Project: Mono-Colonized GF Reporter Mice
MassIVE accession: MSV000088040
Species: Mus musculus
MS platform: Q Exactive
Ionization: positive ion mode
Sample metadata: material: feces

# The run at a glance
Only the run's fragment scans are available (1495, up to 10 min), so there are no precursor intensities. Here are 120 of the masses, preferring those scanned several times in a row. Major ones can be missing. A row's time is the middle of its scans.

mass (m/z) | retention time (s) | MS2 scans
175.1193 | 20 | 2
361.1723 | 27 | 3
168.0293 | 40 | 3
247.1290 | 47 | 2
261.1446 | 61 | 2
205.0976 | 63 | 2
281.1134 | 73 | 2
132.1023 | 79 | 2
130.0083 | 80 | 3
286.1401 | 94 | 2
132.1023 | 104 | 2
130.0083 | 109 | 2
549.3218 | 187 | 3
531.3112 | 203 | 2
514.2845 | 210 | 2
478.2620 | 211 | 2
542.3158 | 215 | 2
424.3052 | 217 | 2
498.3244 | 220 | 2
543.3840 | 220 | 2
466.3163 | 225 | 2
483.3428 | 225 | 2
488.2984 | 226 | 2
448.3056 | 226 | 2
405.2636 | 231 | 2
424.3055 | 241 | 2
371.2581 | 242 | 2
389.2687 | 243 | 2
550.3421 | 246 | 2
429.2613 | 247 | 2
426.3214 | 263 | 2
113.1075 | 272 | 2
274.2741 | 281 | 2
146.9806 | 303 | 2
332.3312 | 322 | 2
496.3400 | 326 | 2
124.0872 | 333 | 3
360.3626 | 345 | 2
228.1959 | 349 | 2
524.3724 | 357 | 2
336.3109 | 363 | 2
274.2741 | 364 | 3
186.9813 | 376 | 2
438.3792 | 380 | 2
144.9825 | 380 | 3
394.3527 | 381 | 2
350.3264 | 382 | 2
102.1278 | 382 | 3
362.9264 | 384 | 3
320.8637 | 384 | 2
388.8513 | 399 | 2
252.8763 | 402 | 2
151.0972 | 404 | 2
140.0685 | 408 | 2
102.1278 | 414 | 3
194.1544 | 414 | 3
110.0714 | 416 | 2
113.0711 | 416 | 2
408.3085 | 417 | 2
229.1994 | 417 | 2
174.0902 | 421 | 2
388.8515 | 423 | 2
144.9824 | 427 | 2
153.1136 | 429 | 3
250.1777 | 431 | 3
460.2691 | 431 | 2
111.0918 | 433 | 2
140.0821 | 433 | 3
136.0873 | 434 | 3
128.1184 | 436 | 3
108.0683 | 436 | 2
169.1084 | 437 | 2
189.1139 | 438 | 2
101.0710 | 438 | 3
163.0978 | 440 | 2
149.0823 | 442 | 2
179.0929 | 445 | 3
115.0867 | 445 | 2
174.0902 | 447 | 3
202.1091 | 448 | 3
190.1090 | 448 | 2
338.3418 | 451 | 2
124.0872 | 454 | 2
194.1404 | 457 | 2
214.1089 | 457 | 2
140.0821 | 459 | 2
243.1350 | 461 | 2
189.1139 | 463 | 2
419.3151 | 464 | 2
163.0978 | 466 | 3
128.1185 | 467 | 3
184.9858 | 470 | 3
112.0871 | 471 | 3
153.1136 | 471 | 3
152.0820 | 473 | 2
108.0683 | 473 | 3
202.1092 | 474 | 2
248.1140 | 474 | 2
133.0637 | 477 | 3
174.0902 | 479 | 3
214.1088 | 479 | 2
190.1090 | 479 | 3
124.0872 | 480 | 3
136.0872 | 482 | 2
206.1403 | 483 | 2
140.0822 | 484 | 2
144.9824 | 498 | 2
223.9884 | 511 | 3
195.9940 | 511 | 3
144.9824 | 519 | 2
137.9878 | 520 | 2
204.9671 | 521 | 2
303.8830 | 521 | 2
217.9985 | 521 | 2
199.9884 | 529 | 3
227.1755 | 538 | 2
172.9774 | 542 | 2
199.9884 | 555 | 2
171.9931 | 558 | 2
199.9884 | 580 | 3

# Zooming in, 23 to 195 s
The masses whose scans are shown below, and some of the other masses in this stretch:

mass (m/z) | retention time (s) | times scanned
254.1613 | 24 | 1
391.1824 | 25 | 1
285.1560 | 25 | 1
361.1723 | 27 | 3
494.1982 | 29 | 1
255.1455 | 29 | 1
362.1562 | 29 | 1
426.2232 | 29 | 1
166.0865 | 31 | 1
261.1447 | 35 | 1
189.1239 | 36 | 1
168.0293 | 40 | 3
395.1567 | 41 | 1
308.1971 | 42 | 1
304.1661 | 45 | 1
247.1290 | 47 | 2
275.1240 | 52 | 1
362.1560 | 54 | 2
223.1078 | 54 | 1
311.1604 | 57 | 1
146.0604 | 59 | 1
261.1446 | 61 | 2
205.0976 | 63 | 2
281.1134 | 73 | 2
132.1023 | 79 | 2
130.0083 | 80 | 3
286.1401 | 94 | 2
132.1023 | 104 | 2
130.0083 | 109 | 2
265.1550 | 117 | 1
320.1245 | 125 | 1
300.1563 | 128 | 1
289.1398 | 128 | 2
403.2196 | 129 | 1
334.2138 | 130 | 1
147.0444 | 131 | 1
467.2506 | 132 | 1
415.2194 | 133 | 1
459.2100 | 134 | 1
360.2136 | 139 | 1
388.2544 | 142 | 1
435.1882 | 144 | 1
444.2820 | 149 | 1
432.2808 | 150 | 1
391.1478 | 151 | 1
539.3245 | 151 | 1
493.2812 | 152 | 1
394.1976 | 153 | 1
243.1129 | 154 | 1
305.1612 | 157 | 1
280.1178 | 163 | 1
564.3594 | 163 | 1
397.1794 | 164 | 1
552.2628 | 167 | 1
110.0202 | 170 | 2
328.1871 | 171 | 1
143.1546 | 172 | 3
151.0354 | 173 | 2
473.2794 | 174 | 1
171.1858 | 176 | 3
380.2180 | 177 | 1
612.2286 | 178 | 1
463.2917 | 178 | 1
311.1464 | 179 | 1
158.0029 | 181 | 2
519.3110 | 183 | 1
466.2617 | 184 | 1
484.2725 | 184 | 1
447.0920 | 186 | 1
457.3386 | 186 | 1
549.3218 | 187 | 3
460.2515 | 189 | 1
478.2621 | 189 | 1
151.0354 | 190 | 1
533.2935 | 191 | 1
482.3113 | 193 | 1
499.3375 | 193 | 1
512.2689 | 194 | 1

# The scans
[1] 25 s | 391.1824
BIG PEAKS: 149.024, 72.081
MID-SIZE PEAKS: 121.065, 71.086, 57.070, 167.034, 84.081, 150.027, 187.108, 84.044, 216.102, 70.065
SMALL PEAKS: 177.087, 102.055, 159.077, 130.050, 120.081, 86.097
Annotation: Small ions: 121.065 C8H9O+, 84.081 C5H10N+, 84.044 C4H6NO+, 72.081 C4H10N+, 71.086 C5H11+, 70.065 C4H8N+, 57.070 C4H9+. Formula: undetermined. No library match.

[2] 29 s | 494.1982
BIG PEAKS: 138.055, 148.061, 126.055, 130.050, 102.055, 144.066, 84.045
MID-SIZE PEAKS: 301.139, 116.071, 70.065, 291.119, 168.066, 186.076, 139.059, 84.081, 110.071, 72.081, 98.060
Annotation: [M+H]+ of C19H31N3O12; a weak lead is CC(=O)NC1C(O)OC(CO)C(O)C1OC(C)C(=O)NC(C)C(=O)NC(CCC(=O)O)C(=O)O or something close to it. Estimated probability 0.57.
Fragment ions:
  70.065: C4H8N+
  72.081: C4H10N+
  84.045: C4H6NO+
  84.081: C5H10N+
  98.060: C5H8NO+
  102.055: C4H8NO2+
  110.071: C5H8N3+
  116.071: C5H10NO2+
  126.055: C6H8NO2+
  130.050: C5H8NO3+
  138.055: C7H8NO2+
  144.066: C6H10NO3+
  148.061: C5H10NO4+
  168.066: C8H10NO3+
  186.076: C8H12NO4+
  291.119: C11H19N2O7+
  301.139: C13H21N2O6+

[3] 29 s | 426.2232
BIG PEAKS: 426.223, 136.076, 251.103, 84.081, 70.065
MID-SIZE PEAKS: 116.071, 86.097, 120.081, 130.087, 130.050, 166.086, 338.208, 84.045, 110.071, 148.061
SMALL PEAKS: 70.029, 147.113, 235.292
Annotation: Small ions: 147.113 C6H15N2O2+, 136.076 C8H10NO+, 130.087 C6H12NO2+, 130.050 C5H8NO3+, 120.081 C8H10N+, 116.071 C5H10NO2+, 110.071 C5H8N3+, 86.097 C5H12N+, 84.081 C5H10N+, 84.045 C4H6NO+, 70.065 C4H8N+, 70.029 C3H4NO+. Often a marker: 136.076 (tyrosine immonium), 120.081 (phenylalanine immonium), 110.071 (histidine immonium); isomers are possible. Tentative formulas, best first: C20H32N3O7+, score 0.44. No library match.

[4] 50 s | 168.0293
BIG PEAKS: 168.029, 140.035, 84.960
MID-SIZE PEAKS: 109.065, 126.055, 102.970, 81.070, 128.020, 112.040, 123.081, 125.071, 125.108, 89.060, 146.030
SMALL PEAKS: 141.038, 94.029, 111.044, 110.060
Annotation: Ion C7H6NO4+, likely [M+H]+ of C7H5NO4; structure open.

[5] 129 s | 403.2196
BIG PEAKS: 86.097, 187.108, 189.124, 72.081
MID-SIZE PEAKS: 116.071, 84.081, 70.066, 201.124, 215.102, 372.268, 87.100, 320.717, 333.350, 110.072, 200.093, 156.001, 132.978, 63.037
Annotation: Ion C17H31N4O7+, likely [M+H]+ of C17H30N4O7; structure open. Estimated probability 0.98. Class: Polypeptides.
Fragment ions:
  70.066: C4H8N+
  72.081: C4H10N+
  84.081: C5H10N+
  86.097: C5H12N+
  110.072: C5H8N3+
  116.071: C5H10NO2+
  132.978: C3HO6+
  187.108: C8H15N2O3+
  189.124: C8H17N2O3+
  201.124: C9H17N2O3+
  215.102: C9H15N2O4+

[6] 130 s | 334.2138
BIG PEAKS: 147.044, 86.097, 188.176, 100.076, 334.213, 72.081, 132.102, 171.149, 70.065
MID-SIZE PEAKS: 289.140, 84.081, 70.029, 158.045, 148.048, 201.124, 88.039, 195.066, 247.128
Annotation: Ion C18H28N3O3+, likely [M+H]+ of C18H27N3O3; structure open. Estimated probability 0.96.
Fragment ions:
  70.029: C3H4NO+
  70.065: C4H8N+
  72.081: C4H10N+
  84.081: C5H10N+
  86.097: C5H12N+
  88.039: C3H6NO2+
  100.076: C5H10NO+
  132.102: C6H14NO2+
  147.044: C9H7O2+
  171.149: C9H19N2O+
  188.176: C9H22N3O+
  201.124: C9H17N2O3+
  334.213: C18H28N3O3+ (precursor)
Candidates for C18H27N3O3 [M+H]+, with the chance of each:
  CC(=O)NCCCNCCCCNC(=O)C=Cc1ccc(O)cc1 (in silico), p=20%
  other, p=80%

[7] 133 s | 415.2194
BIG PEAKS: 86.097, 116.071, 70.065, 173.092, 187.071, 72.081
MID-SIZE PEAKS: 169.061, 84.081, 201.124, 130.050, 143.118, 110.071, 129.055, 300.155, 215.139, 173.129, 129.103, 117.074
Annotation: Ion C18H31N4O7+, likely [M+H]+ of C18H30N4O7; structure open. Estimated probability 0.95.
Fragment ions:
  70.065: C4H8N+
  72.081: C4H10N+
  84.081: C5H10N+
  86.097: C5H12N+
  110.071: C5H8N3+
  116.071: C5H10NO2+
  129.055: C6H9O3+
  129.103: C6H13N2O+
  130.050: C5H8NO3+
  143.118: C7H15N2O+
  169.061: C7H9N2O3+
  173.092: C7H13N2O3+
  173.129: C8H17N2O2+
  187.071: C7H11N2O4+
  201.124: C9H17N2O3+
  215.139: C10H19N2O3+
  300.155: C13H22N3O5+

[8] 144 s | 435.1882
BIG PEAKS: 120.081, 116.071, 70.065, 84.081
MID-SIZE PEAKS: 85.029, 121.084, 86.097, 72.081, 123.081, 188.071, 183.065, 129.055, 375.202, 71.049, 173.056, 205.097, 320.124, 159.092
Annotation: Ion formula probably C20H27N4O7+. Estimated probability 0.56.
Fragment ions:
  70.065: C4H8N+
  71.049: C4H7O+
  72.081: C4H10N+
  84.081: C5H10N+
  85.029: C4H5O2+
  86.097: C5H12N+
  116.071: C5H10NO2+
  120.081: C8H10N+
  123.081: C8H11O+
  129.055: C6H9O3+
  159.092: C10H11N2+
  173.056: C6H9N2O4+
  183.065: C9H11O4+
  188.071: C11H10NO2+
  205.097: C11H13N2O2+
  320.124: C15H18N3O5+

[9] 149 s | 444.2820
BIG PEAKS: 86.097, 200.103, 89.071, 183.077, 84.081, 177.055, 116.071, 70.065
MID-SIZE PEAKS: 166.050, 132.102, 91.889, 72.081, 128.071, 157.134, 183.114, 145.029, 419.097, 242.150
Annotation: Ion C20H38N5O6+, likely [M+H]+ of C20H37N5O6; structure open. Estimated probability 0.91.
Fragment ions:
  70.065: C4H8N+
  72.081: C4H10N+
  84.081: C5H10N+
  86.097: C5H12N+
  89.071: C3H9N2O+
  116.071: C5H10NO2+
  128.071: C6H10NO2+
  132.102: C6H14NO2+
  145.029: C9H5O2+
  157.134: C8H17N2O+
  166.050: C8H8NO3+
  177.055: C10H9O3+
  183.077: C8H11N2O3+
  183.114: C9H15N2O2+
  200.103: C8H14N3O3+
  242.150: C11H20N3O3+

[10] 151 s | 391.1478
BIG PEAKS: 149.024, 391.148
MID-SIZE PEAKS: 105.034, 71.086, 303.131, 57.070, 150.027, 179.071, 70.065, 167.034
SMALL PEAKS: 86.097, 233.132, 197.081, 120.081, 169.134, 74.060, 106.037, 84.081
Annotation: Ion C17H24N2NaO7+, likely [M+Na]+ of C17H24N2O7; structure open. Estimated probability 0.92. Class: Carboxylic acids and derivatives. Another ion of the same compound would help confirm this.
Fragment ions:
  57.070: C4H9+
  70.065: C4H8N+
  71.086: C5H11+
  105.034: C7H5O+
  149.024: C8H5O3+
  167.034: C8H7O4+
  179.071: C10H11O3+
  303.131: C14H20N2NaO4+ (C3H4O3 lost)
  391.148: C17H24N2NaO7+ (precursor)

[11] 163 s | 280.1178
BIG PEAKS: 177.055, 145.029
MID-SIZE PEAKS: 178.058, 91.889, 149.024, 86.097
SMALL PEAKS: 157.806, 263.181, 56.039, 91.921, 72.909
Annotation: Composition C14H18NO5+; not identified further. Estimated probability 0.96.
Fragment ions:
  86.097: C5H12N+
  145.029: C9H5O2+
  149.024: C8H5O3+
  177.055: C10H9O3+

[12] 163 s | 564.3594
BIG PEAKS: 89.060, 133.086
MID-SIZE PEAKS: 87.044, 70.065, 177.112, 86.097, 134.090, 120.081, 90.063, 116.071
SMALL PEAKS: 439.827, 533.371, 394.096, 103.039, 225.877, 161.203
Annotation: Composition C24H54NO13+; not identified further. Estimated probability 1.00. Class: Organooxygen compounds.
Fragment ions:
  87.044: C4H7O2+
  89.060: C4H9O2+
  103.039: C4H7O3+
  133.086: C6H13O3+
  177.112: C8H17O4+

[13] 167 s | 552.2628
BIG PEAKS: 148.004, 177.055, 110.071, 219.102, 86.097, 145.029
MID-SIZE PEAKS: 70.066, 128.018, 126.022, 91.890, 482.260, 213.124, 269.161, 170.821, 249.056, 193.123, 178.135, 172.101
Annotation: Small ions: 110.071 C5H8N3+, 86.097 C5H12N+, 70.066 C4H8N+. Often a marker: 110.071 (histidine immonium), 86.097 (leucine or isoleucine immonium), 70.066 (proline immonium); isomers are possible. Formula: undetermined. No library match.

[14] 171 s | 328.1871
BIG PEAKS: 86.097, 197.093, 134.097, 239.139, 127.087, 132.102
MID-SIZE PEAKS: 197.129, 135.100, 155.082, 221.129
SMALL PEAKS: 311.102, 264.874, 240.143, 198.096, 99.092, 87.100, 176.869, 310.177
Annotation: Level 4: C15H25N3O5 | [M+H]+.
Fragment ions:
  86.097: C5H12N+
  99.092: C5H11N2+
  127.087: C6H11N2O+
  132.102: C6H14NO2+
  134.097: C9H12N+
  155.082: C7H11N2O2+
  197.093: C9H13N2O3+
  197.129: C10H17N2O2+
  221.129: C12H17N2O2+
  239.139: C12H19N2O3+ (C3H7NO2 lost)

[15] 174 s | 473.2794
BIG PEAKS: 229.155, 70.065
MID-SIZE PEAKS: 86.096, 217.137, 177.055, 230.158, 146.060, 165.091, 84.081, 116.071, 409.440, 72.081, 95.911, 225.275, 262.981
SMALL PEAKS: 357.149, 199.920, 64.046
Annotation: Small ions: 116.071 C5H10NO2+, 86.096 C5H12N+, 84.081 C5H10N+, 72.081 C4H10N+, 70.065 C4H8N+. Often a marker: 70.065 (proline immonium); isomers are possible. Tentative formulas, best first: C30H37N2O3+, score 0.21; C22H41N4O5S+, score 0.13. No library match.

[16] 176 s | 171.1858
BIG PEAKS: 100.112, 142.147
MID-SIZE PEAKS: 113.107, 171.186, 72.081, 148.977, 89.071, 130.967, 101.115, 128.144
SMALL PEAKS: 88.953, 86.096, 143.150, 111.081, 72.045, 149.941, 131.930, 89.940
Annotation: Ion C10H23N2+, likely [M+H]+ of C10H22N2; structure open. Estimated probability 0.89.
Fragment ions:
  72.081: C4H10N+ (C6H13N lost)
  86.096: C5H12N+ (C5H11N lost)
  100.112: C6H14N+ (C4H9N lost)
  113.107: C6H13N2+ (C4H10 lost)
  128.144: C8H18N+ (C2H5N lost)
  171.186: C10H23N2+ (precursor)
Candidates for C10H22N2 [M+H]+, with the chance of each:
  N,N,N',N'-tetraethylethene-1,2-diamine, CCN(C=CN(CC)CC)CC, p=17%
  other, p=83%

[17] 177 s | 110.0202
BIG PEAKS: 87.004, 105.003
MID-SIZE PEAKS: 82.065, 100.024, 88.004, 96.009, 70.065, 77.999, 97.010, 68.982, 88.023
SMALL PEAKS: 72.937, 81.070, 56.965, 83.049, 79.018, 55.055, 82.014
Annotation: Likely inorganic or metal-containing ion. Estimated probability 0.91.

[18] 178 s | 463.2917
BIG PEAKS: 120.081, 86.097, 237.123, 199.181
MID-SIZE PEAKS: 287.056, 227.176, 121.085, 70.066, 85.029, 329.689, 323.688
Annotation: Ion C24H39N4O5+, likely [M+H]+ of C24H38N4O5; structure open. Estimated probability 0.97. Class: Polypeptides.
Fragment ions:
  70.066: C4H8N+
  85.029: C4H5O2+
  86.097: C5H12N+
  120.081: C8H10N+
  199.181: C11H23N2O+
  227.176: C12H23N2O2+
  237.123: C12H17N2O3+
Candidates for C24H38N4O5 [M+H]+, with the chance of each:
  CC(C)CC(N)C(=O)NC(CC(C)C)C(=O)NC(C)C(=O)NC(Cc1ccccc1)C(=O)O, p=18%
  CCC(C)C(NC(=O)C(N)CC(C)C)C(=O)NC(C)C(=O)NC(Cc1ccccc1)C(=O)O (in silico), p=3%
  other, p=79%

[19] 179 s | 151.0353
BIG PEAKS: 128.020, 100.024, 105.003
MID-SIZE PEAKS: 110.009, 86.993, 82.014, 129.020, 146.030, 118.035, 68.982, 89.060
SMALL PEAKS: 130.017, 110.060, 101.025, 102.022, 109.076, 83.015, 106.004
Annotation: Probably not a sample metabolite as such: magnesium adduct ion, MgC5H7N2O2+. Estimated probability 0.79.

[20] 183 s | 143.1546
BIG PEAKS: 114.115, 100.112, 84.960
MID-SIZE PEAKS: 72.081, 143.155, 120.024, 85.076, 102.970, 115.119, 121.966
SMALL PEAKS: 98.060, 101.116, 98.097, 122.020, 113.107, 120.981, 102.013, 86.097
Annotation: Ion C8H19N2+, likely [M+H]+ of C8H18N2; structure open. Estimated probability 0.74.
Fragment ions:
  72.081: C4H10N+ (C4H9N lost)
  85.076: C4H9N2+ (C4H10 lost)
  98.097: C6H12N+ (C2H7N lost)
  100.112: C6H14N+ (C2H5N lost)
  143.155: C8H19N2+ (precursor)

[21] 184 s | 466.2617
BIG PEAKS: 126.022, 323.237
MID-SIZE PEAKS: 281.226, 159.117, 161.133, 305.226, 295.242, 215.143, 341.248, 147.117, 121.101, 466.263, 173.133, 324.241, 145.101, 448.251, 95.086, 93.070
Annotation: Composition C25H40NO5S+; not identified further. Estimated probability 0.99. Class: Steroids and steroid derivatives.
Fragment ions:
  93.070: C7H9+
  95.086: C7H11+
  121.101: C9H13+
  126.022: C2H8NO3S+
  145.101: C11H13+
  147.117: C11H15+
  159.117: C12H15+
  161.133: C12H17+
  173.133: C13H17+
  215.143: C15H19O+
  281.226: C21H29+
  295.242: C22H31+
  305.226: C23H29+
  323.237: C23H31O+
  341.248: C23H33O2+
  448.251: C25H38NO4S+ (H2O lost)
  466.263: C25H40NO5S+ (precursor)

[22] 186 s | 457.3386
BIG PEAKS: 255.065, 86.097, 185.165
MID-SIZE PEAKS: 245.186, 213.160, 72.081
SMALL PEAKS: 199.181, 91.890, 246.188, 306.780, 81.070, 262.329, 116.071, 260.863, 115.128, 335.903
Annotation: Ion C23H45N4O5+, likely [M+H]+ of C23H44N4O5; structure open. Estimated probability 0.96.
Fragment ions:
  72.081: C4H10N+
  86.097: C5H12N+
  185.165: C10H21N2O+
  213.160: C11H21N2O2+
  245.186: C12H25N2O3+

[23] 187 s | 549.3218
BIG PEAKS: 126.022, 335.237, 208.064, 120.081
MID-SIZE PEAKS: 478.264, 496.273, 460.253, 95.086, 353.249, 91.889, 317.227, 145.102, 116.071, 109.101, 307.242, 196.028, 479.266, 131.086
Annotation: Ion C26H49N2O8S+, likely [M+NH4]+ of C26H45NO8S; structure open. This scan alone may not settle the call. Estimated probability 0.72.
Fragment ions:
  95.086: C7H11+
  109.101: C8H13+
  116.071: C5H10NO2+
  120.081: C8H10N+
  126.022: C2H8NO3S+
  131.086: C10H11+
  145.102: C11H13+
  196.028: C5H10NO5S+
  208.064: C7H14NO4S+
  317.227: C16H33N2O2S+
  460.253: C26H38NO4S+
  478.264: C26H40NO5S+
  496.273: C26H42NO6S+ (2 H2O + NH3 lost)
Candidates for C26H45NO8S [M+NH4]+, with the chance of each:
  CC(CCC(=O)NCCS(=O)(=O)O)C1CCC2(O)C3C(O)CC4CC(O)CC(O)C4(C)C3CCC12C, p=10%
  CC(CCC(=O)NCCS(=O)(=O)O)C1CCC2C3C(O)CC4C(O)C(O)CCC4(C)C3CC(O)C12C, p=6%
  CCC12CCC(O)CC1C(O)C(O)C1C3CCC(C(C)CCC(=O)NCCS(=O)(=O)O)C3C(O)CC12, p=5%
  CC(CC(O)C(=O)NCCS(=O)(=O)O)C1CC(O)C2C3C(O)CC4CC(O)CCC4(C)C3CCC12C, p=5%
  other, p=74%

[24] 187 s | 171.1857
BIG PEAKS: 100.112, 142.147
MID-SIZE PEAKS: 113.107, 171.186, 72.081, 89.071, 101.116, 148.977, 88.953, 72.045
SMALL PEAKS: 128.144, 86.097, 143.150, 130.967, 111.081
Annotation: Ion C10H23N2+, likely [M+H]+ of C10H22N2; structure open. Estimated probability 0.89.
Fragment ions:
  72.081: C4H10N+ (C6H13N lost)
  86.097: C5H12N+ (C5H11N lost)
  100.112: C6H14N+ (C4H9N lost)
  113.107: C6H13N2+ (C4H10 lost)
  128.144: C8H18N+ (C2H5N lost)
  171.186: C10H23N2+ (precursor)
Candidates for C10H22N2 [M+H]+, with the chance of each:
  N,N,N',N'-tetraethylethene-1,2-diamine, CCN(C=CN(CC)CC)CC, p=17%
  other, p=83%

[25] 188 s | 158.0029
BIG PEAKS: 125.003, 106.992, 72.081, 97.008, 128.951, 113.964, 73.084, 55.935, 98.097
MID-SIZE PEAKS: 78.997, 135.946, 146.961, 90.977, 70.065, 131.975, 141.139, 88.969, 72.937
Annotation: Formula: undetermined. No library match.

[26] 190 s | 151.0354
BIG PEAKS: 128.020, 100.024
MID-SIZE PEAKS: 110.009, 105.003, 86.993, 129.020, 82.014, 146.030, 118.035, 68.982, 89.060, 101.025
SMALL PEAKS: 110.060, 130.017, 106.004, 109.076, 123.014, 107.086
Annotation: Probably not a sample metabolite as such: magnesium adduct ion, MgC5H7N2O2+. Estimated probability 0.79.

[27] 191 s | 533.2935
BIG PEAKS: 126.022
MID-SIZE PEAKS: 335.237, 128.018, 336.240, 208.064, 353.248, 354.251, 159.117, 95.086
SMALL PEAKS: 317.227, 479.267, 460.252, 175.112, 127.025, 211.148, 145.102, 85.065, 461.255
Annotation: Small ions: 159.117 C12H15+, 95.086 C7H11+. Formula: undetermined. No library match.

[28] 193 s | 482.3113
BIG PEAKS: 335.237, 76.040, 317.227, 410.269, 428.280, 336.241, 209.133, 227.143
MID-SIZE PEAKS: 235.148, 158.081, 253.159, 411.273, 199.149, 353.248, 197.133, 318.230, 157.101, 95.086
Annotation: Ion C26H44NO7+, likely [M+H]+ of C26H43NO7; structure open. Estimated probability 0.95. Class: Steroids and steroid derivatives.
Fragment ions:
  76.040: C2H6NO2+
  95.086: C7H11+
  157.101: C12H13+
  158.081: C7H12NO3+
  197.133: C15H17+
  199.149: C15H19+
  209.133: C16H17+
  227.143: C16H19O+
  235.148: C18H19+
  253.159: C18H21O+
  317.227: C24H29+
  335.237: C24H31O+
  353.248: C24H33O2+
  410.269: C26H36NO3+
  428.280: C26H38NO4+ (3 H2O lost)
Candidates for C26H43NO7 [M+H]+, with the chance of each:
  CC(CCC(=O)NCC(=O)O)C1CCC2C3C(O)CC4C(O)C(O)CCC4(C)C3CC(O)C12C, p=6%
  CC(CCC(=O)NCC(=O)O)C1CCC2C3C(O)C(O)C4CC(O)CCC4(C)C3CC(O)C12C (in silico), p=5%
  CC(CCC(=O)NCC(=O)O)C1CCC2C3C(O)CC4CC(O)CC(O)C4(C)C3CC(O)C12C (in silico), p=3%
  other, p=86%

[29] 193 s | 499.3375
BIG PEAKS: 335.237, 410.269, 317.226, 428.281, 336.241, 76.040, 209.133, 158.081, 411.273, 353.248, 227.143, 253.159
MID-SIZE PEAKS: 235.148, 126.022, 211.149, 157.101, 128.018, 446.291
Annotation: Elutes with scan 28, and the two masses fit one molecule, C26H43NO7, as [M+H]+ there and [M+NH4]+ here. That would make the ion C26H47N2O7+.
Fragment ions:
  76.040: C2H6NO2+
  157.101: C12H13+
  158.081: C7H12NO3+
  209.133: C16H17+
  211.149: C16H19+
  227.143: C16H19O+
  235.148: C18H19+
  253.159: C18H21O+
  335.237: C24H31O+
  353.248: C24H33O2+
  410.269: C26H36NO3+
  428.281: C26H38NO4+
  446.291: C26H40NO5+ (2 H2O + NH3 lost)

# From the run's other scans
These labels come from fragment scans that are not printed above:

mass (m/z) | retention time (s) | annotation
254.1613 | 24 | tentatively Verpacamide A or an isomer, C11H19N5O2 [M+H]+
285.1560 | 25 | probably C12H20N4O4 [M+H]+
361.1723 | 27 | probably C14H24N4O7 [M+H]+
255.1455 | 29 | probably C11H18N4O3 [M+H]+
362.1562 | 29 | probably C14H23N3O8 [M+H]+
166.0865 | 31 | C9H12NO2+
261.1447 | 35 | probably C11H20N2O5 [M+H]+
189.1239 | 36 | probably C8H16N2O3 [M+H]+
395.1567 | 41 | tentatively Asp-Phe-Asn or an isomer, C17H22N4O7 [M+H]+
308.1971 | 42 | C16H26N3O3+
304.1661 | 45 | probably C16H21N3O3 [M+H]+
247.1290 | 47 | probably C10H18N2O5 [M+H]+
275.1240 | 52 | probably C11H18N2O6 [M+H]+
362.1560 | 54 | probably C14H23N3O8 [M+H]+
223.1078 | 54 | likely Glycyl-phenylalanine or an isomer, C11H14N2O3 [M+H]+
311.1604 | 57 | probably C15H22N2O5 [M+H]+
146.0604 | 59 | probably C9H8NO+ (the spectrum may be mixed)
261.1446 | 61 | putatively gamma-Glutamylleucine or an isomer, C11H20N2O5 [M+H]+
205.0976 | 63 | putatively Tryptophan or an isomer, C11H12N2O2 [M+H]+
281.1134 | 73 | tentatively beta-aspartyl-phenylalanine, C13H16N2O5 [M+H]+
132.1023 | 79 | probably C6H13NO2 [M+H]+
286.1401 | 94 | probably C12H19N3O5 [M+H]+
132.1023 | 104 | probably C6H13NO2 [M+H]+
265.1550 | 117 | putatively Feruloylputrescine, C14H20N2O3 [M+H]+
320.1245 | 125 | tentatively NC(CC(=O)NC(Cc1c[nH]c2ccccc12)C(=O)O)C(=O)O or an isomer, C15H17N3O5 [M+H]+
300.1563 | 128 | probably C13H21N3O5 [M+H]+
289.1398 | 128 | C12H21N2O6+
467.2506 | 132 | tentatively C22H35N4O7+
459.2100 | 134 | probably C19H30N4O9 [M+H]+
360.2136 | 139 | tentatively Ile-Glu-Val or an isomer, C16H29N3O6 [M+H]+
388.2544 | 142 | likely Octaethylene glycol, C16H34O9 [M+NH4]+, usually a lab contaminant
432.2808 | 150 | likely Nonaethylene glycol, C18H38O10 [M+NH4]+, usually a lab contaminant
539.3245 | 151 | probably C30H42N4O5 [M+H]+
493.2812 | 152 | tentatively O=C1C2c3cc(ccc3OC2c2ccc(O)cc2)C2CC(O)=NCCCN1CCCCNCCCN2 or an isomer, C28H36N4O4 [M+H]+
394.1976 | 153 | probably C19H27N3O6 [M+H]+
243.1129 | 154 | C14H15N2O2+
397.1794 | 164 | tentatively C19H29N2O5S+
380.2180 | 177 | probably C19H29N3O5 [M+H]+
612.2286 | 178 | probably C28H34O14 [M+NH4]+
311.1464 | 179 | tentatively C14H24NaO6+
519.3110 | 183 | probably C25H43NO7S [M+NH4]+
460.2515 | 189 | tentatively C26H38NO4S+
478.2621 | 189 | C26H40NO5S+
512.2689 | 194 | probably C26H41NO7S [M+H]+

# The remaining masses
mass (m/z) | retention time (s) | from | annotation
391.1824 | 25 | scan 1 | unknown
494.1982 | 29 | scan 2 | tentatively CC(=O)NC1C(O)OC(CO)C(O)C1OC(C)C(=O)NC(C)C(=O)NC(CCC(=O)O)C(=O)O or an isomer, C19H31N3O12 [M+H]+
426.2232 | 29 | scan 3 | unknown
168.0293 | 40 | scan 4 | probably C7H5NO4 [M+H]+
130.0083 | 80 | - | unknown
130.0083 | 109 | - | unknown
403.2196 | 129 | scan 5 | probably C17H30N4O7 [M+H]+
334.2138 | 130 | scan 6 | probably C18H27N3O3 [M+H]+
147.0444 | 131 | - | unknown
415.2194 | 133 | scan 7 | probably C18H30N4O7 [M+H]+
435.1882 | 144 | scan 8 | tentatively C20H27N4O7+
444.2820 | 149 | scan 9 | probably C20H37N5O6 [M+H]+
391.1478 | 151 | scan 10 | probably C17H24N2O7 [M+Na]+
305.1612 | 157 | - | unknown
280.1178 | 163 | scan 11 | C14H18NO5+
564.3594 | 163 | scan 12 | C24H54NO13+
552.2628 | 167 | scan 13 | unknown
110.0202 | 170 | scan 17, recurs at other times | probably an inorganic or metal-containing ion (perhaps background, or a peak's tail)
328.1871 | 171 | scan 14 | probably C15H25N3O5 [M+H]+
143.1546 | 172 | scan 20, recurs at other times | probably C8H18N2 [M+H]+ (perhaps background, or a peak's tail)
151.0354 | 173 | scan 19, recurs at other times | probably a magnesium adduct ion (perhaps background, or a peak's tail)
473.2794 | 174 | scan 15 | unknown
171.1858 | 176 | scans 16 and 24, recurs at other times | probably C10H22N2 [M+H]+ (perhaps background, or a peak's tail)
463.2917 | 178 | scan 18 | probably C24H38N4O5 [M+H]+
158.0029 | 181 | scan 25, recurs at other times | unknown (perhaps background, or a peak's tail)
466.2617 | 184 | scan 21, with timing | probably [M+H-2H2O]+ of the molecule that gives 519.3110 (C25H43NO7S)
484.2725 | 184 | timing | probably [M+H-H2O]+ of the molecule that gives 519.3110 (C25H43NO7S)
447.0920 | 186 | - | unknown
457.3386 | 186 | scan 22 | probably C23H44N4O5 [M+H]+
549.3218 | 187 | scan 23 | probably C26H45NO8S [M+NH4]+
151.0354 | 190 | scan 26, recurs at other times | probably a magnesium adduct ion (perhaps background, or a peak's tail)
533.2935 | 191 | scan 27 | unknown
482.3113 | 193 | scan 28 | probably C26H43NO7 [M+H]+
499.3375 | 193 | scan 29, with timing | probably [M+NH4]+ of the molecule that gives 482.3113 (C26H43NO7)

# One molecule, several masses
- At 183 s, 3 masses probably come from one molecule, C25H43NO7S: 519.3110 [M+NH4]+, 484.2725 [M+H-H2O]+ and 466.2617 [M+H-2H2O]+.
- At 193 s, 2 masses probably come from one molecule, C26H43NO7: 482.3113 [M+H]+ and 499.3375 [M+NH4]+.